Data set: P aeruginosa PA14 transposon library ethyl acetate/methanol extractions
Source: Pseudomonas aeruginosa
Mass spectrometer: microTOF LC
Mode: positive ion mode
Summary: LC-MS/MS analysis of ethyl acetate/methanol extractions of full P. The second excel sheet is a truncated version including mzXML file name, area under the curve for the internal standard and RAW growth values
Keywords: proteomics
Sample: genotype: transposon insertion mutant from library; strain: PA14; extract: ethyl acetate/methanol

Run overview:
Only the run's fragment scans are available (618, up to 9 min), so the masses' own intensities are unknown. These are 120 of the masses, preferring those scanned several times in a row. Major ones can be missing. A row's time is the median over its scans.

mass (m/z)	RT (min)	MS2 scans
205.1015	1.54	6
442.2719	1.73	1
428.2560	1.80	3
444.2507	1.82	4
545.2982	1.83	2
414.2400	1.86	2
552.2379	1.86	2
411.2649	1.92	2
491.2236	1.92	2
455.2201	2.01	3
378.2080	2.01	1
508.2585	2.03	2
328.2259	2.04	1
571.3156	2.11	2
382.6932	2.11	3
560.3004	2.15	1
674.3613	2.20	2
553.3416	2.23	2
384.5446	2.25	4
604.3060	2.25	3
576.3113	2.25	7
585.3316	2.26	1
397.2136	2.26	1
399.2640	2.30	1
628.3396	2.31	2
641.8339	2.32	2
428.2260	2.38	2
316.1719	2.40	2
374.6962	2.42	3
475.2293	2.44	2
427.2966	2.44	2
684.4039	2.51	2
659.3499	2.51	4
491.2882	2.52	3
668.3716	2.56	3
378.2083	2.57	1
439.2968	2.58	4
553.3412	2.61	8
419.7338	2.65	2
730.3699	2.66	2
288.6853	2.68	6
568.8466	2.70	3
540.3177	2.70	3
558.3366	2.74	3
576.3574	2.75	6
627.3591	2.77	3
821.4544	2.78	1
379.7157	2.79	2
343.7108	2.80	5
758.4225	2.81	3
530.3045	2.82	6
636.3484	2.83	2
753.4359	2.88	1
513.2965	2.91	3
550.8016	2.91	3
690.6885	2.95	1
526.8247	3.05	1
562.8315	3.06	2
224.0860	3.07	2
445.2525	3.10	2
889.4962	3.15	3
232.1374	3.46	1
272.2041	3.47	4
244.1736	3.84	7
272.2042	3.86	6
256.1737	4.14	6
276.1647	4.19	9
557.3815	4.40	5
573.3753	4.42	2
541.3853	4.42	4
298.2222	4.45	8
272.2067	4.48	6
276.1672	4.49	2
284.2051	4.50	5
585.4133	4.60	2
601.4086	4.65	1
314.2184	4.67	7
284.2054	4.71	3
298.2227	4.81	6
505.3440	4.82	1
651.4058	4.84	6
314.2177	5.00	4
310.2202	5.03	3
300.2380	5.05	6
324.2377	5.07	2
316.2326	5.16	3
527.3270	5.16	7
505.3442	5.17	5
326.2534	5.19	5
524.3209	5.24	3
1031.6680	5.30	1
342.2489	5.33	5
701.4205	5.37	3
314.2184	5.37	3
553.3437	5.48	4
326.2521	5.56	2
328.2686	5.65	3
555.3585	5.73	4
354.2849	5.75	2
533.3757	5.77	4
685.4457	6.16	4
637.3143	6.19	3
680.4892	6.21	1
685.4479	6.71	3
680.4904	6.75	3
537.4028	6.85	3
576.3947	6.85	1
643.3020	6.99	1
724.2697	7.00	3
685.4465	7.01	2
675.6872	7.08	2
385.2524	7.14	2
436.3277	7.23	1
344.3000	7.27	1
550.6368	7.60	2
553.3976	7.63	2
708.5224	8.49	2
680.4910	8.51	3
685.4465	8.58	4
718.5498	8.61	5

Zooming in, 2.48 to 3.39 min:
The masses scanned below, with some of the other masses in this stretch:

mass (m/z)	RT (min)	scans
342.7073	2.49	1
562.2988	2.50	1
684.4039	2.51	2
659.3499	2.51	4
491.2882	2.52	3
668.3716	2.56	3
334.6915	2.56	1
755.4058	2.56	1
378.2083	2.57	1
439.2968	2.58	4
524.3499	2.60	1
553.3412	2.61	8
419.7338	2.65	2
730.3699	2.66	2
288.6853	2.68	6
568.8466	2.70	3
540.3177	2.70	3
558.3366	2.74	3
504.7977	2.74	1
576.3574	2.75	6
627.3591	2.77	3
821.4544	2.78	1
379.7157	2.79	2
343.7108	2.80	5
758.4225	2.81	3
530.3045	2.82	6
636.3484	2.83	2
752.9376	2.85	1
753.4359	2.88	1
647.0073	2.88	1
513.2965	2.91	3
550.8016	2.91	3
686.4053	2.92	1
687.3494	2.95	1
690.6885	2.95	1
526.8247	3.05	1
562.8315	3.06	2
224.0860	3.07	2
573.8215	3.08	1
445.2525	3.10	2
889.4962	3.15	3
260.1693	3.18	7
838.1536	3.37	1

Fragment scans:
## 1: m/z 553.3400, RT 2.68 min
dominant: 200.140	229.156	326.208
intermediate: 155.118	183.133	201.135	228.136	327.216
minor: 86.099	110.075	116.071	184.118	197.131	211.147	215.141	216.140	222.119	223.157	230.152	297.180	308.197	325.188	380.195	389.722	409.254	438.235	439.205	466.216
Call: [M+H]+ of C26H44N6O7; a weak lead is CCC(C)C(NC(=O)C(N)CC(N)=O)C(=O)N1CCCC1C(=O)N1CCCC1C(=O)NC(CC(C)C)C(=O)O or something close to it. A better scan would help confirm this. Confidence 0.52.
Peak assignments: 116.071 C5H10NO2+ | 155.118 C8H15N2O+ | 184.118 C7H14N5O+ | 197.131 C15H17+ | 200.140 C9H18N3O2+ | 201.135 C8H17N4O2+ | 211.147 C16H19+ | 216.140 C14H18NO+ | 222.119 C6H16N5O4+ | 229.156 C11H21N2O3+ | 308.197 C16H26N3O3+ | 325.188 C15H25N4O4+ | 380.195 C17H26N5O5+
Chance of each structure for C26H44N6O7 [M+H]+: 28% CCC(C)C(NC(=O)C(N)CC(N)=O)C(=O)N1CCCC1C(=O)N1CCCC1C(=O)NC(CC(C)C)C(=O)O | 8% CCC(C)C(NC(=O)C1CCCN1C(=O)C1CCCN1C(=O)C(NC(=O)C(N)CC(N)=O)C(C)CC)C(=O)O (in silico) | 64% none of these

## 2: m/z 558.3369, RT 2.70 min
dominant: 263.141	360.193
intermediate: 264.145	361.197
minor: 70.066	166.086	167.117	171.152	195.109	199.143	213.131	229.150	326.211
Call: Tentative composition C28H44N7O5+. Another ion of the same compound would help confirm this. Confidence 0.81.
Peak assignments: 70.066 C4H8N+ | 167.117 C9H15N2O+ | 199.143 C10H19N2O2+ | 360.193 C19H26N3O4+

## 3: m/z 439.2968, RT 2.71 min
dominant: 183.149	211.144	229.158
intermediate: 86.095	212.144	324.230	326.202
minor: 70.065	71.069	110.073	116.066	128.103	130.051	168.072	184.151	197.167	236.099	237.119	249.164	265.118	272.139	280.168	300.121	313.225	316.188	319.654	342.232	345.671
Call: Tentative composition C22H39N4O5+. A better scan would help confirm this. Confidence 0.65.
Peak assignments: 70.065 C4H8N+ | 86.095 C5H12N+ | 130.051 C5H8NO3+ | 183.149 C10H19N2O+ | 197.167 C11H21N2O+ | 211.144 C11H19N2O2+ | 212.144 C15H18N+ | 229.158 C16H21O+ | 237.119 C7H17N4O5+ | 249.164 C19H21+ | 265.118 C13H17N2O4+

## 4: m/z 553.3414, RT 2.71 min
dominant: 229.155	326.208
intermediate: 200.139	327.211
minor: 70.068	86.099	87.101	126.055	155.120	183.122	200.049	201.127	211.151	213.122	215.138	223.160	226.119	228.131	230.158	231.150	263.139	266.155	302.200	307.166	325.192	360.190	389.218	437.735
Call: Ion C26H45N6O7+, likely [M+H]+ of C26H44N6O7; structure open. A better scan would help confirm this. Confidence 0.73.
Peak assignments: 126.055 C6H8NO2+ | 155.120 C8H15N2O+ | 200.139 C9H18N3O2+ | 201.127 C14H17O+ | 213.122 C10H17N2O3+ | 215.138 C10H19N2O3+ | 228.131 C5H18N5O5+ | 229.155 C11H21N2O3+ | 266.155 C18H20NO+
Chance of each structure for C26H44N6O7 [M+H]+: 25% CCC(C)C(NC(=O)C(N)CC(N)=O)C(=O)N1CCCC1C(=O)N1CCCC1C(=O)NC(CC(C)C)C(=O)O | 7% CCC(C)C(NC(=O)C1CCCN1C(=O)C1CCCN1C(=O)C(NC(=O)C(N)CC(N)=O)C(C)CC)C(=O)O (in silico) | 68% none of these

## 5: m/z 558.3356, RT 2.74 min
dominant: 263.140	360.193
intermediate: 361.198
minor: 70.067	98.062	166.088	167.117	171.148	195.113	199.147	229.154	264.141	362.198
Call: Likely CC(C)C(N)C(=O)NC(C(=O)N1CCCC1C(=O)N1CCCC1C(=O)NC(Cc1ccccc1)C(=O)O)C(C)C or a close isomer (C29H43N5O6, [M+H]+). Confidence 0.79.
Peak assignments: 171.148 C9H19N2O+ | 199.147 C15H19+ | 360.193 C19H26N3O4+

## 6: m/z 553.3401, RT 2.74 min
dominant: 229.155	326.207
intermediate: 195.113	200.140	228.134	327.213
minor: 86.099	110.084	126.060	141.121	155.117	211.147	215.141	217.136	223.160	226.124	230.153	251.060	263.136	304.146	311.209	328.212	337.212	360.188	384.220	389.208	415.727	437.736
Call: [M+H]+ of C26H44N6O7; a weak lead is CCC(C)C(NC(=O)C(N)CC(N)=O)C(=O)N1CCCC1C(=O)N1CCCC1C(=O)NC(CC(C)C)C(=O)O or something close to it. A better scan would help confirm this. Confidence 0.51.
Peak assignments: 155.117 C8H15N2O+ | 195.113 C10H15N2O2+ | 200.140 C9H18N3O2+ | 211.147 C16H19+ | 217.136 C13H17N2O+ | 228.134 C10H18N3O3+ | 229.155 C11H21N2O3+ | 230.153 C15H20NO+ | 263.136 C9H19N4O5+
Chance of each structure for C26H44N6O7 [M+H]+: 25% CCC(C)C(NC(=O)C(N)CC(N)=O)C(=O)N1CCCC1C(=O)N1CCCC1C(=O)NC(CC(C)C)C(=O)O | 7% CCC(C)C(NC(=O)C1CCCN1C(=O)C1CCCN1C(=O)C(NC(=O)C(N)CC(N)=O)C(C)CC)C(=O)O (in silico) | 68% none of these

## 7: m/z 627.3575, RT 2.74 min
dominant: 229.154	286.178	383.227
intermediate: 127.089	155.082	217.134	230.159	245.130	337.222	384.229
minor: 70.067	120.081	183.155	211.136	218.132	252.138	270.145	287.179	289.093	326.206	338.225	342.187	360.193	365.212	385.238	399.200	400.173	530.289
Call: [M+H]+ of C32H46N6O7; a weak lead is Isoleucine, L-prolyl-phenylalanyl-prolylglycyl-prolyl-, CCC(C)C(NC(=O)C1CCCN1C(=O)CNC(=O)C1CCCN1C(=O)C(Cc1ccccc1)NC(=O)C1CCCN1)C(=O)O or something close to it. Confidence 0.70.
Peak assignments: 120.081 C8H10N+ | 155.082 C7H11N2O2+ | 217.134 C13H17N2O+ | 229.154 C11H21N2O3+ | 252.138 C17H18NO+ | 270.145 C12H20N3O4+ | 342.187 C24H24NO+ | 530.289 C28H40N3O7+ loss of C4H7N3

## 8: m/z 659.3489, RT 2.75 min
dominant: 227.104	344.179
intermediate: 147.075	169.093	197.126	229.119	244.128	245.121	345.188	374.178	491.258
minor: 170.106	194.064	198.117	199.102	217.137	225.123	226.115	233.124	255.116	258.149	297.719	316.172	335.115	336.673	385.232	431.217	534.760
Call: Tentative composition C32H47N6O9+. A better scan would help confirm this. Confidence 0.64.
Peak assignments: 197.126 C5H17N4O4+ | 199.102 C4H15N4O5+ | 225.123 C11H17N2O3+ | 226.115 C5H16N5O5+ | 233.124 C8H17N4O4+ | 258.149 C16H20NO2+
Chance of each structure for C32H46N6O9 [M+H]+: 13% CC(N)C(=O)N1CCCC1C(=O)NC(Cc1ccccc1)C(=O)N1CCCC1C(=O)NC(CCC(=O)O)C(=O)NC(C(=O)O)C(C)C (in silico) | 87% none of these

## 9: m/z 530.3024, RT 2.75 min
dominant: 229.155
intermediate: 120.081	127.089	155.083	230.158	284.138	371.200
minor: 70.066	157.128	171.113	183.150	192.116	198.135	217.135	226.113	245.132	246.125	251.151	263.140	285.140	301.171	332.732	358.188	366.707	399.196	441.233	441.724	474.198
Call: Tentative composition C27H40N5O6+. A better scan would help confirm this. Confidence 0.68.
Peak assignments: 70.066 C4H8N+ | 120.081 C8H10N+ | 171.113 C8H15N2O2+ | 183.150 C10H19N2O+ | 198.135 C8H16N5O+ | 217.135 C13H17N2O+ | 226.113 C5H16N5O5+ | 229.155 C11H21N2O3+ | 245.132 C19H17+ | 263.140 C14H19N2O3+ | 358.188 C18H24N5O3+
Chance of each structure for C27H39N5O6 [M+H]+: 23% CCC(C)C(NC(=O)C1CCCN1C(=O)CNC(=O)C1CCCN1C(=O)C(N)Cc1ccccc1)C(=O)O | 5% CC(C)CC(NC(=O)C1CCCN1C(=O)CNC(=O)C1CCCN1C(=O)C(N)Cc1ccccc1)C(=O)O (in silico) | 72% none of these

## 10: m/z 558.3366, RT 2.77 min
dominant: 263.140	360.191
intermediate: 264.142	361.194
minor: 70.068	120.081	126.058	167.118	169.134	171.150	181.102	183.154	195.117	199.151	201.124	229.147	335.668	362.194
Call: Likely CC(C)C(N)C(=O)NC(C(=O)N1CCCC1C(=O)N1CCCC1C(=O)NC(Cc1ccccc1)C(=O)O)C(C)C or a close isomer (C29H43N5O6, [M+H]+). Confidence 0.77. Class: Polypeptides.
Peak assignments: 171.150 C9H19N2O+ | 195.117 C15H15+ | 201.124 C9H17N2O3+ | 263.140 C14H19N2O3+

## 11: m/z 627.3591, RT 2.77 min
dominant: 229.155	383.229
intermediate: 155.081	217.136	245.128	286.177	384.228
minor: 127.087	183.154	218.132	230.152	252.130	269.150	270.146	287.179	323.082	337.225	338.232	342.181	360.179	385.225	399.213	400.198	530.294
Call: [M+H]+ of C32H46N6O7; a weak lead is Isoleucine, L-prolyl-phenylalanyl-prolylglycyl-prolyl-, CCC(C)C(NC(=O)C1CCCN1C(=O)CNC(=O)C1CCCN1C(=O)C(Cc1ccccc1)NC(=O)C1CCCN1)C(=O)O or something close to it. Confidence 0.70. Class: Polypeptides.
Peak assignments: 155.081 C7H11N2O2+ | 217.136 C13H17N2O+ | 229.155 C11H21N2O3+ | 245.128 C14H17N2O2+ | 252.130 C7H18N5O5+ | 530.294 C27H40N5O6+ loss of C5H7NO

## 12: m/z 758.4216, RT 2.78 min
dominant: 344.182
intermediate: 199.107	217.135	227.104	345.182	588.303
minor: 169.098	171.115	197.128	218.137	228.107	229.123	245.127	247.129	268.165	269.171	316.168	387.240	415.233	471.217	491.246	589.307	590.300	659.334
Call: Tentative composition C36H56N9O9+. Another ion of the same compound would help confirm this. Confidence 0.62.
Peak assignments: 217.135 C13H17N2O+ | 229.123 C15H17O2+

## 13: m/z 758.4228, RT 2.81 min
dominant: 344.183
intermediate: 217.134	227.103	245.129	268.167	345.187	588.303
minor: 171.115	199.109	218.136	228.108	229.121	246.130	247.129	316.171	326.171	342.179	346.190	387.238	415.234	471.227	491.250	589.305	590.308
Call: Tentative composition C36H56N9O9+. Another ion of the same compound would help confirm this. Confidence 0.55.
Peak assignments: 199.109 C9H15N2O3+ | 217.134 C13H17N2O+

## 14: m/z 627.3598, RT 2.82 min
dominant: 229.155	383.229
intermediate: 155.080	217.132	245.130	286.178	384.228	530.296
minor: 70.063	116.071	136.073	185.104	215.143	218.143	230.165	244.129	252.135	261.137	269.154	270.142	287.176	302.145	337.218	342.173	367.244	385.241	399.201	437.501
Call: [M+H]+ of C32H46N6O7; a weak lead is Isoleucine, L-prolyl-phenylalanyl-prolylglycyl-prolyl-, CCC(C)C(NC(=O)C1CCCN1C(=O)CNC(=O)C1CCCN1C(=O)C(Cc1ccccc1)NC(=O)C1CCCN1)C(=O)O or something close to it. Confidence 0.69.
Peak assignments: 116.071 C5H10NO2+ | 185.104 C7H13N4O2+ | 217.132 C13H17N2O+ | 229.155 C11H21N2O3+ | 230.165 C14H20N3+ | 252.135 C12H18N3O3+ | 302.145 C11H20N5O5+ | 530.296 C27H40N5O6+ loss of C5H7NO

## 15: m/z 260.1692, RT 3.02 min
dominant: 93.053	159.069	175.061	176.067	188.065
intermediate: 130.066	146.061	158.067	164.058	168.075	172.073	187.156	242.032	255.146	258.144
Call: Reads as calcium adduct ion (CaC15H26N+). A better scan would help confirm this. Confidence 0.66.

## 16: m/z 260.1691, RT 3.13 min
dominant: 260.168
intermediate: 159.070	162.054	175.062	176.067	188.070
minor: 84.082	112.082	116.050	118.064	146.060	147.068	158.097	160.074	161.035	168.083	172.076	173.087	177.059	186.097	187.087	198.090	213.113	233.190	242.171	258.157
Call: Reads as calcium adduct ion (CaC15H26N+). Confidence 0.53.

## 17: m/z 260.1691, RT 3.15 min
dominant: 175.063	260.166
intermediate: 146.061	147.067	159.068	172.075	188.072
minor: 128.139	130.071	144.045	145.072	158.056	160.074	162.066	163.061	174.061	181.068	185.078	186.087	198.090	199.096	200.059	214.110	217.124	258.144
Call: Reads as calcium adduct ion (CaC15H26N+). A better scan would help confirm this. Confidence 0.66.

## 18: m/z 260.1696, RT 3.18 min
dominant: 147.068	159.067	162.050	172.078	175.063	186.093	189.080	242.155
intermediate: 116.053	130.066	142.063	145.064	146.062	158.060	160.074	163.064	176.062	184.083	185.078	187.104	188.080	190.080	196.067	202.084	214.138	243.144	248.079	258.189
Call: Reads as calcium adduct ion (CaC15H26N+). A better scan would help confirm this. Confidence 0.70.

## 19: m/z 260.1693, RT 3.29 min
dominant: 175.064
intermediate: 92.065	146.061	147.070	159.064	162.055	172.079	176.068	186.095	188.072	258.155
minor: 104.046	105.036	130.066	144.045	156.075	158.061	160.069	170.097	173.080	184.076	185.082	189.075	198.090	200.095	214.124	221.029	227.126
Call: Reads as calcium adduct ion (CaC15H26N+). Confidence 0.53.

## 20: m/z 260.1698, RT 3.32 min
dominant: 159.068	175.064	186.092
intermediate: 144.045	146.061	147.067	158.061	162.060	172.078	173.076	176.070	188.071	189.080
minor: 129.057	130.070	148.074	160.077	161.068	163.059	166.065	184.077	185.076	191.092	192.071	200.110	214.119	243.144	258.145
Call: Reads as calcium adduct ion (CaC15H26N+). Confidence 0.82.

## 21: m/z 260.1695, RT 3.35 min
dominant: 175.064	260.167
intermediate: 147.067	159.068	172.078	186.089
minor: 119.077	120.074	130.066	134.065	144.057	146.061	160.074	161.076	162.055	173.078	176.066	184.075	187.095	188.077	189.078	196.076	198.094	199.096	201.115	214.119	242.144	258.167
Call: Reads as calcium adduct ion (CaC15H26N+). Confidence 0.70.

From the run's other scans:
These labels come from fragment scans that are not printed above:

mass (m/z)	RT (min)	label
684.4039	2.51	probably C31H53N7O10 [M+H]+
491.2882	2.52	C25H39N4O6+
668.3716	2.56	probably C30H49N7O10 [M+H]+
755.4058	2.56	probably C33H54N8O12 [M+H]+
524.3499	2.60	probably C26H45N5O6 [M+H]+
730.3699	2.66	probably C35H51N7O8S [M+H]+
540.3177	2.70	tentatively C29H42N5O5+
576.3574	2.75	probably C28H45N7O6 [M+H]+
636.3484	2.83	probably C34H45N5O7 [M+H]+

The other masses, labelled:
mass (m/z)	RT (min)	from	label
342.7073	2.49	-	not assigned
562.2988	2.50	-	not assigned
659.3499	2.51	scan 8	tentatively C32H47N6O9+
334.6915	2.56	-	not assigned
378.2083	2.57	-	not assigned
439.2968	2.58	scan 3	tentatively C22H39N4O5+
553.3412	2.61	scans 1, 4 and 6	tentatively CCC(C)C(NC(=O)C(N)CC(N)=O)C(=O)N1CCCC1C(=O)N1CCCC1C(=O)NC(CC(C)C)C(=O)O or an isomer, C26H44N6O7 [M+H]+
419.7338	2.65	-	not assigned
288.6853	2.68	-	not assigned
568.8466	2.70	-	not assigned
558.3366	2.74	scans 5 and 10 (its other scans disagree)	likely CC(C)C(N)C(=O)NC(C(=O)N1CCCC1C(=O)N1CCCC1C(=O)NC(Cc1ccccc1)C(=O)O)C(C)C or an isomer, C29H43N5O6 [M+H]+
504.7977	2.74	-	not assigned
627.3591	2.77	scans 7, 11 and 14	tentatively Isoleucine, L-prolyl-phenylalanyl-prolylglycyl-prolyl- or an isomer, C32H46N6O7 [M+H]+
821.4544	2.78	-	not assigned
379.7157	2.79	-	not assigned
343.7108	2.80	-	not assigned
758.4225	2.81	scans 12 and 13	tentatively C36H56N9O9+
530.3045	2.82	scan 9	tentatively C27H40N5O6+
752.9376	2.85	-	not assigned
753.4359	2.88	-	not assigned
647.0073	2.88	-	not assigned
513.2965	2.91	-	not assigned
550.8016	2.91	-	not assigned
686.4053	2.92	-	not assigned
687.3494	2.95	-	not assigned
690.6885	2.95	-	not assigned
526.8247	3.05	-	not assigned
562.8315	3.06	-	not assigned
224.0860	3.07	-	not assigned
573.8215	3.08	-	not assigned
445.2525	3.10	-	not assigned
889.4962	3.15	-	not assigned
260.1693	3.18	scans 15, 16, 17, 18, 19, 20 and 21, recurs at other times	probably a calcium adduct ion (perhaps background, or a peak's tail)
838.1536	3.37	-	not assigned